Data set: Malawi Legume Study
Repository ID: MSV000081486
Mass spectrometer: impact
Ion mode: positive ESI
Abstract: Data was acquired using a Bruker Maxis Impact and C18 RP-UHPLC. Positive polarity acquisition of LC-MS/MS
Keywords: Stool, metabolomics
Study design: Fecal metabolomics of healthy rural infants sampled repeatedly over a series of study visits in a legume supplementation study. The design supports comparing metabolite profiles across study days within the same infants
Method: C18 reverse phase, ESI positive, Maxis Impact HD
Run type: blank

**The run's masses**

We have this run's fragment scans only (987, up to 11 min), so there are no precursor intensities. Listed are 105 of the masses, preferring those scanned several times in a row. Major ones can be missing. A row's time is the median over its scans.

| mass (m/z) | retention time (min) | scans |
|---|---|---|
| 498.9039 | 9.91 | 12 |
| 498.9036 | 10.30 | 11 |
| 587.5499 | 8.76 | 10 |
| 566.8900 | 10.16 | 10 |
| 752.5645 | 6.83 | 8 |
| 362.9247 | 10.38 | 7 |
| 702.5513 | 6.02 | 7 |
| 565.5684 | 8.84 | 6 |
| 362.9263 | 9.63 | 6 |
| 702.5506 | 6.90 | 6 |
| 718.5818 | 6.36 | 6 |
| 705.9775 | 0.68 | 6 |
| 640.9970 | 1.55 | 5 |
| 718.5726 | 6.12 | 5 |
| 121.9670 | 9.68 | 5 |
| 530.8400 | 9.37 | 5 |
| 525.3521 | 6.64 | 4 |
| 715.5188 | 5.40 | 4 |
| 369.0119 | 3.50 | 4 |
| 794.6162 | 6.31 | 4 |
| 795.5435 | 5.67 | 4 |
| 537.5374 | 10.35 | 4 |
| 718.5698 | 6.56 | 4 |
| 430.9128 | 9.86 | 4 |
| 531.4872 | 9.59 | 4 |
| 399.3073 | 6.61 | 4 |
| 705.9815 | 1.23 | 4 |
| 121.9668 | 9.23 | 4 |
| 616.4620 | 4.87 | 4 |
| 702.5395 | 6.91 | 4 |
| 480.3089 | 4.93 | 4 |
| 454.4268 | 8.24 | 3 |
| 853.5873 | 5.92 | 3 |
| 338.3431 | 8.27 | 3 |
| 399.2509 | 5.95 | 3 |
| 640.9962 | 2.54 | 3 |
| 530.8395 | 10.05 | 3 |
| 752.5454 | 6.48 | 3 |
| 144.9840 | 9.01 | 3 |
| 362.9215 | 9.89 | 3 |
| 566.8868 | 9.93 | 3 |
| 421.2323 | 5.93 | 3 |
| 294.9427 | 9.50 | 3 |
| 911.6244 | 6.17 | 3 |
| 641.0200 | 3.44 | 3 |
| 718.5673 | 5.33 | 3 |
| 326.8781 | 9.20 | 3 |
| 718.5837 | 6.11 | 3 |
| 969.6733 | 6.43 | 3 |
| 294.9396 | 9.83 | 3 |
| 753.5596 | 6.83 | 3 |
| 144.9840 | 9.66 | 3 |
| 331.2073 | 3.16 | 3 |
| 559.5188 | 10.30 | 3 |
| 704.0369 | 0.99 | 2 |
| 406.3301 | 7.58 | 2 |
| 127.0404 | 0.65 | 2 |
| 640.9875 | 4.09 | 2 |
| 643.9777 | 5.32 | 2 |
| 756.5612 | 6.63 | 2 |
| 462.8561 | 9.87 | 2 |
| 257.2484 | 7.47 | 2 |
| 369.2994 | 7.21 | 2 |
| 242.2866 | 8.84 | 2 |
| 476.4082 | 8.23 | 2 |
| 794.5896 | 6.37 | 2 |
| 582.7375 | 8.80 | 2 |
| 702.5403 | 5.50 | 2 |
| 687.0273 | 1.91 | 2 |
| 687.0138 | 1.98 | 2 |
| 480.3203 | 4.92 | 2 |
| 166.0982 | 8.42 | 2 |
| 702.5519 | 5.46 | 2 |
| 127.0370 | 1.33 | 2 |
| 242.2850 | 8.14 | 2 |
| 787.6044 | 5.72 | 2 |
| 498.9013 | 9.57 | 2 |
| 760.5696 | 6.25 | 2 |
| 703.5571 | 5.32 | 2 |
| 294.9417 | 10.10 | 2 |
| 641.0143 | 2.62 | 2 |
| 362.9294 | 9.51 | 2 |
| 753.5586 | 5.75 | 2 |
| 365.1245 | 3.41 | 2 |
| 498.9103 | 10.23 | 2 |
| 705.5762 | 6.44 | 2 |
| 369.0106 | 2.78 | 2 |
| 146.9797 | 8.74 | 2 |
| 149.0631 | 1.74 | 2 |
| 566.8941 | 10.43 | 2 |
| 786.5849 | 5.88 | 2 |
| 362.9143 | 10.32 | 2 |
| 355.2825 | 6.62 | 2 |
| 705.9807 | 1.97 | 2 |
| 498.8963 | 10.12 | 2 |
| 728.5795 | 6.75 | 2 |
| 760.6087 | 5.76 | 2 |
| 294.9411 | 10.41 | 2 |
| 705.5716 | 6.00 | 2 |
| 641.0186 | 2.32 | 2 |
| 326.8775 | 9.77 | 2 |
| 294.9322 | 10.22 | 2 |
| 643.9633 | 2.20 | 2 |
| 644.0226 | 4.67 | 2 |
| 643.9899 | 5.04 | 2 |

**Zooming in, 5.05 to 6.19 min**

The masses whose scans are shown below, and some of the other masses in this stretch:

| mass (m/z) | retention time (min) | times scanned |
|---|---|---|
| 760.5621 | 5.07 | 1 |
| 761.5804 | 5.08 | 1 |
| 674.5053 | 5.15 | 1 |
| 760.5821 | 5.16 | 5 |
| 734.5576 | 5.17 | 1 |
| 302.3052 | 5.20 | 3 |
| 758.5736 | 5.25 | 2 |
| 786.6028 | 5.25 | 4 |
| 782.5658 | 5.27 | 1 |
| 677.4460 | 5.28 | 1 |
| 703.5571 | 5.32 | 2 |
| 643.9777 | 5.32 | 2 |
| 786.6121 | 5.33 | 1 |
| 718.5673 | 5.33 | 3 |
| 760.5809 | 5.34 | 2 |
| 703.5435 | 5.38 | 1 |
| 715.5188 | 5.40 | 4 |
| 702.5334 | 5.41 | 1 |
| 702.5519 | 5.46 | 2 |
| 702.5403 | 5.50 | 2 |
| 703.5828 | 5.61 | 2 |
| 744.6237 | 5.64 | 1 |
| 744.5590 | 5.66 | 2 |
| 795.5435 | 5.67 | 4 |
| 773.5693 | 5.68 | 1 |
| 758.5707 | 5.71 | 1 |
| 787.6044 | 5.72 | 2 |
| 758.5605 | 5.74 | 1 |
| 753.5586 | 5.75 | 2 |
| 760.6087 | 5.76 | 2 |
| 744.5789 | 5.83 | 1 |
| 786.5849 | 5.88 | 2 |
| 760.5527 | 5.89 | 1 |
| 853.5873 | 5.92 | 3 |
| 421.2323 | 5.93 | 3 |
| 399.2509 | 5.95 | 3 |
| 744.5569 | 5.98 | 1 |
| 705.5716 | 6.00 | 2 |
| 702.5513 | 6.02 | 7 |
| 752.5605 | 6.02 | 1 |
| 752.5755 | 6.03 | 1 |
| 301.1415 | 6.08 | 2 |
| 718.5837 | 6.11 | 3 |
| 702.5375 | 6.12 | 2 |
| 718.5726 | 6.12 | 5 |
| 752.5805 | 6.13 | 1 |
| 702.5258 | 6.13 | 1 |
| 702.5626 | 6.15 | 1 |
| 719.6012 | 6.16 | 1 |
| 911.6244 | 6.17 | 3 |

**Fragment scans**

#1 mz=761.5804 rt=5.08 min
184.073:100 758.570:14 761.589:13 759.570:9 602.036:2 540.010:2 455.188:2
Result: Ion formula probably C41H82N2O8P+.
Assigned peaks:
761.589 = C41H82N2O8P+ (precursor)
184.073 = C5H15NO4P+

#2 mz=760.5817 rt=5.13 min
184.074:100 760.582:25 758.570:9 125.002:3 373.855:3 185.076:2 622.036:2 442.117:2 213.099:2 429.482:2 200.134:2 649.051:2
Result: Fragments are those of a phosphatidylcholine. Mass fits PC 34:1, C42H82NO8P, as [M+H]+.
Assigned peaks:
760.582 = C42H83NO8P+ (precursor)
184.074 = C5H15NO4P+

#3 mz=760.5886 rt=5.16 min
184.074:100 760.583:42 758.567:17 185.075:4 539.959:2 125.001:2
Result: Lipid: PC 34:1 (C42H82NO8P, [M+H]+).

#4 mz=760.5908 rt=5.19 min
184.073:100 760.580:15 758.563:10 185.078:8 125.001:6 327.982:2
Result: C42H83NO8P+; most likely C42H82NO8P as [M+H]+. No structure assigned. Class: Glycerophospholipids.
Assigned peaks:
760.580 = C42H83NO8P+ (precursor)
184.073 = C5H15NO4P+
125.001 = C2H6O4P+

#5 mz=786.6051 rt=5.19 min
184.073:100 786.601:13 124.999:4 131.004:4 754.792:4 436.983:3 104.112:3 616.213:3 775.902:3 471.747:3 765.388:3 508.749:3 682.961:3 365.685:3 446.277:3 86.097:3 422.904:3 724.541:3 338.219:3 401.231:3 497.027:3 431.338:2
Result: Fragments are those of a phosphatidylcholine. Mass fits PC 36:2, C44H84NO8P, as [M+H]+. Sum composition; the individual chains are not resolved.
Assigned peaks:
786.601 = C44H85NO8P+ (precursor)
184.073 = C5H15NO4P+

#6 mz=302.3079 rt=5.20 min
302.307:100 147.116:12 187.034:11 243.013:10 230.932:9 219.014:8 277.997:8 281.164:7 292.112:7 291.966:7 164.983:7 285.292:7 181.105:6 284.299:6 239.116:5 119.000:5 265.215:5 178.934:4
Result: Ion formula probably C18H40NO2+. A better scan would help confirm this.

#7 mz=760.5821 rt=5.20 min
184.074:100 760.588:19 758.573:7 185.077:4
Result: [M+H]+ of PC 34:1, C42H82NO8P (rule-based lipid annotation). Only the total of carbons and double bonds is known.
Assigned peaks:
760.588 = C42H83NO8P+ (precursor)
184.074 = C5H15NO4P+

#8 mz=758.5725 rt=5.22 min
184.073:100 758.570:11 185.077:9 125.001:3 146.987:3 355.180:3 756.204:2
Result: A weak lead: PC 34:2, C42H80NO8P, [M+H]+. A better scan would help confirm this.
Assigned peaks:
758.570 = C42H81NO8P+ (precursor)
184.073 = C5H15NO4P+

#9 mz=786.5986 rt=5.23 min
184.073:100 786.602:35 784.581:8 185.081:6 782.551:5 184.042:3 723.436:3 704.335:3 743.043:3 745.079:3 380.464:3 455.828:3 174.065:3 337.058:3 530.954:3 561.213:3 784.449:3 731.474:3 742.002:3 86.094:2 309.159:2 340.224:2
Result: Level 3: PC 36:2 | C44H84NO8P | [M+H]+. Only the total of carbons and double bonds is known.
Assigned peaks:
786.602 = C44H85NO8P+ (precursor)
185.081 = C9H13O4+
184.073 = C5H15NO4P+

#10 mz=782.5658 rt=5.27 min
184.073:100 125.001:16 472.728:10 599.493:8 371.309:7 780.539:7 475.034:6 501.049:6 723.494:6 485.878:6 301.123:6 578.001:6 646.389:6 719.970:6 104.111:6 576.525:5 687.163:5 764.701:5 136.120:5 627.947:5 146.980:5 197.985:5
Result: Composition C42H82NNaO8P+; not identified further. Class: Glycerophospholipids. Another ion of the same compound would help confirm this.
Assigned peaks:
723.494 = C39H73NaO8P+

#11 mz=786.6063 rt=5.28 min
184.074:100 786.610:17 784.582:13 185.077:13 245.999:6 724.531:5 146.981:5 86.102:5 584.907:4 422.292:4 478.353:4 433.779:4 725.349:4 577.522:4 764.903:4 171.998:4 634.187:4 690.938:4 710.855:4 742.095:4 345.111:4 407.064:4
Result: Ion formula probably C44H85NO8P+. Class: Glycerophospholipids.
Assigned peaks:
786.610 = C44H85NO8P+ (precursor)
724.531 = C41H75NO7P+
478.353 = C28H48NO5+
422.292 = C24H40NO5+
184.074 = C5H15NO4P+

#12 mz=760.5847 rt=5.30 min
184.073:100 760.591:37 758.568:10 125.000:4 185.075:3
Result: phosphatidylcholine; PC 34:1; C42H82NO8P; [M+H]+. Sum composition; the individual chains are not resolved.
Assigned peaks:
760.591 = C42H83NO8P+ (precursor)
184.073 = C5H15NO4P+
125.000 = C2H6O4P+

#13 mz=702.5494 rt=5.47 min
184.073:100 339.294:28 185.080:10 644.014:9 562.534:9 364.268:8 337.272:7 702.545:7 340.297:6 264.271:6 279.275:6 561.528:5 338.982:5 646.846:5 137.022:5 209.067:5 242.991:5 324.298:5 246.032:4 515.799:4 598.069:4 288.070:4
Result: Ion formula probably C39H77NO7P+.
Assigned peaks:
702.545 = C39H77NO7P+ (precursor)
562.534 = C33H73NO3P+
561.528 = C37H69O3+
337.272 = C21H37O3+
185.080 = C9H13O4+
184.073 = C5H15NO4P+

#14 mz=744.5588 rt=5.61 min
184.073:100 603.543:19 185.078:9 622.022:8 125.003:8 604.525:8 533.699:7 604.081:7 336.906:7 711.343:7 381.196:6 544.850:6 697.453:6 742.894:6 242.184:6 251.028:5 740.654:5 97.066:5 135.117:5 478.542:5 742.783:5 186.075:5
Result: Ion formula probably C41H79NO8P+. Class: Glycerophospholipids.
Assigned peaks:
184.073 = C5H15NO4P+
135.117 = C10H15+
97.066 = C6H9O+

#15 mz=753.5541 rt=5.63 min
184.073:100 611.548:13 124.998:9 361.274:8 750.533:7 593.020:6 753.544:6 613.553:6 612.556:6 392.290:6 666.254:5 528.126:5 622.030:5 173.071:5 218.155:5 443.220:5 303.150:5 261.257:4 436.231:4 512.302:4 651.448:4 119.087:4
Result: Probably SM 37:5;O3, C42H77N2O7P, as [M+H]+.
Assigned peaks:
651.448 = C36H64N2O6P+
443.220 = C22H36O7P+
261.257 = C19H33+
218.155 = C14H20NO+
184.073 = C5H15NO4P+
124.998 = C4HN2O3+

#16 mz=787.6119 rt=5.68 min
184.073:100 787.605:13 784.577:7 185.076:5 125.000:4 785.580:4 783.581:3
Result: Ion formula probably C44H85NO8P+. The selected precursor is its M+1 isotope peak.

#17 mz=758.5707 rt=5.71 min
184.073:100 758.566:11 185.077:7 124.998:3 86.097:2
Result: Level 3: PC 34:2 | C42H80NO8P | [M+H]+.
Assigned peaks:
758.566 = C42H81NO8P+ (precursor)
184.073 = C5H15NO4P+

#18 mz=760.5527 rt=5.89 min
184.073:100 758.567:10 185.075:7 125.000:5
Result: Ion formula probably C40H79N3O8P+.
Structure candidates for C40H79N3O8P [M+H]+, most likely first:
CCCCCCCCCCCCCCCC(=O)OCC(COP(=O)(O)OCC[N+](C)(C)C)OC(=O)CCCCCCCCCCC1(CCCC)N=N1: 0.13
CCCCCCCCCCCCCC(=O)OCC(COP(=O)(O)OCC[N+](C)(C)C)OC(=O)CCCCC1(CCCCCCCCCCCC)N=N1: 0.06
CCCCCCCCCCCCCCCC(=O)OCC(COP(=O)(O)OCC[N+](C)(C)C)OC(=O)CCCCC1(CCCCCCCCCC)N=N1: 0.05
CCCCCCCCCCCCCC(=O)OCC(COP(=O)(O)OCC[N+](C)(C)C)OC(=O)CCCCCCCCCCCCC1(CCCC)N=N1: 0.05
something else: 0.71
Assigned peaks:
184.073 = C5H15NO4P+
125.000 = C2H6O4P+

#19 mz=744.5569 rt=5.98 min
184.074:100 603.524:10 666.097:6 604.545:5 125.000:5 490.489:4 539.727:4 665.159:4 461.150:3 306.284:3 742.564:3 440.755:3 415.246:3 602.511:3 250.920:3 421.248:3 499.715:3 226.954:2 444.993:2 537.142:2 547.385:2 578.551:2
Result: Ion formula probably C41H79NO8P+. Class: Glycerophospholipids.
Assigned peaks:
604.545 = C35H75NO4P+
184.074 = C5H15NO4P+
125.000 = C2H6O4P+

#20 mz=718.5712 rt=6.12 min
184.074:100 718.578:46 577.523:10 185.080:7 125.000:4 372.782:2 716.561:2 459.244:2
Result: [M+H]+ of PC O-32:1, C40H80NO7P (rule-based lipid annotation).
Assigned peaks:
718.578 = C40H81NO7P+ (precursor)
577.523 = C37H69O4+
184.074 = C5H15NO4P+

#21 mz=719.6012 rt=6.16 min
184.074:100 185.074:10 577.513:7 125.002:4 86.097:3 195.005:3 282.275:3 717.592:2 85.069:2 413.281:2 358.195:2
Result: C40H84N2O6P+; most likely C40H83N2O6P as [M+H]+. No structure assigned. Class: Sphingolipids.
Assigned peaks:
184.074 = C5H15NO4P+

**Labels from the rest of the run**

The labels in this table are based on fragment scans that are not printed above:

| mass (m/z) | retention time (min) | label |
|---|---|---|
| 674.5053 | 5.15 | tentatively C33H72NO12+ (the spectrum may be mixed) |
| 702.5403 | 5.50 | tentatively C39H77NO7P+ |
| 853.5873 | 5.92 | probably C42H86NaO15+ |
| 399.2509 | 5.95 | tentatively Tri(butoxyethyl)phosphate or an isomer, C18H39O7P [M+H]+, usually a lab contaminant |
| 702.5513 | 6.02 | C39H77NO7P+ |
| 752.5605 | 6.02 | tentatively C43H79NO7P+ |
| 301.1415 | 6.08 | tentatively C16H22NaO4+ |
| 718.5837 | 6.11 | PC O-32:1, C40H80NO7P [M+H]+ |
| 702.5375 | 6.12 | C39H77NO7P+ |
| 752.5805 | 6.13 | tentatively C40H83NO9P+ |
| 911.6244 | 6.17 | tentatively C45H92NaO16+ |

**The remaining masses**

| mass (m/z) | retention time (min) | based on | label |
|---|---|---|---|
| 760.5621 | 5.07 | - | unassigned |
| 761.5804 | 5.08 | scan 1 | tentatively C41H82N2O8P+ |
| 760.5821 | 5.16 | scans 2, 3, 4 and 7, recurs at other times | PC 34:1, C42H82NO8P [M+H]+ (perhaps background, or a peak's tail) |
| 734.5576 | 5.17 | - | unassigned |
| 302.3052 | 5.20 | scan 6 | tentatively C18H40NO2+ |
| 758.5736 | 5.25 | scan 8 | tentatively PC 34:2, C42H80NO8P [M+H]+ |
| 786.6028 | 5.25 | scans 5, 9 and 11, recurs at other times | PC 36:2, C44H84NO8P [M+H]+ (perhaps background, or a peak's tail) |
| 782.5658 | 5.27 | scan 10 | probably C42H82NNaO8P+ |
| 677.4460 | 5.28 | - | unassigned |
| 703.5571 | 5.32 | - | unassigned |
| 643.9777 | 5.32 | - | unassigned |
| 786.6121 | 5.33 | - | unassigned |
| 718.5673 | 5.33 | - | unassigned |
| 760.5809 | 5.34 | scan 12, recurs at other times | PC 34:1, C42H82NO8P [M+H]+ (perhaps background, or a peak's tail) |
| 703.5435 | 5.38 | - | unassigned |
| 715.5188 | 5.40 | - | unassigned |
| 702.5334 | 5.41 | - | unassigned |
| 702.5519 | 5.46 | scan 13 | tentatively C39H77NO7P+ |
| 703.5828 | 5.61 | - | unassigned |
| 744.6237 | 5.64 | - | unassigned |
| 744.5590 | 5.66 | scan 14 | tentatively C41H79NO8P+ |
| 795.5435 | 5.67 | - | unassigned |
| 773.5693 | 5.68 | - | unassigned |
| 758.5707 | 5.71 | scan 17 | PC 34:2, C42H80NO8P [M+H]+ |
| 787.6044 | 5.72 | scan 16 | perhaps an isotope peak of C44H85NO8P+ |
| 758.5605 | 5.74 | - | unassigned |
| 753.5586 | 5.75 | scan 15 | likely SM 37:5;O3, C42H77N2O7P [M+H]+ |
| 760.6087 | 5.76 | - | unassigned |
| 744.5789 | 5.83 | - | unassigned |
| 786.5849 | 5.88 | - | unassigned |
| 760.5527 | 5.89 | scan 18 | tentatively C40H79N3O8P+ |
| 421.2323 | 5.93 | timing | probably [M+Na]+ of the molecule that gives 399.2509 (tentatively Tri(butoxyethyl)phosphate or an isomer), usually a lab contaminant |
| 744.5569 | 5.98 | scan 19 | tentatively C41H79NO8P+ |
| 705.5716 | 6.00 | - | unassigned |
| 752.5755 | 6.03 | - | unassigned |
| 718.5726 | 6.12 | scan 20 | PC O-32:1, C40H80NO7P [M+H]+ |
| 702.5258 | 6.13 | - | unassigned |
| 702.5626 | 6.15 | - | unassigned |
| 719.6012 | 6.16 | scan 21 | probably C40H83N2O6P [M+H]+ |

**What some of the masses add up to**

- At 5.95 min, 2 masses probably come from one molecule, tentatively Tri(butoxyethyl)phosphate or an isomer (C18H39O7P), usually a lab contaminant: 399.2509 [M+H]+ and 421.2323 [M+Na]+.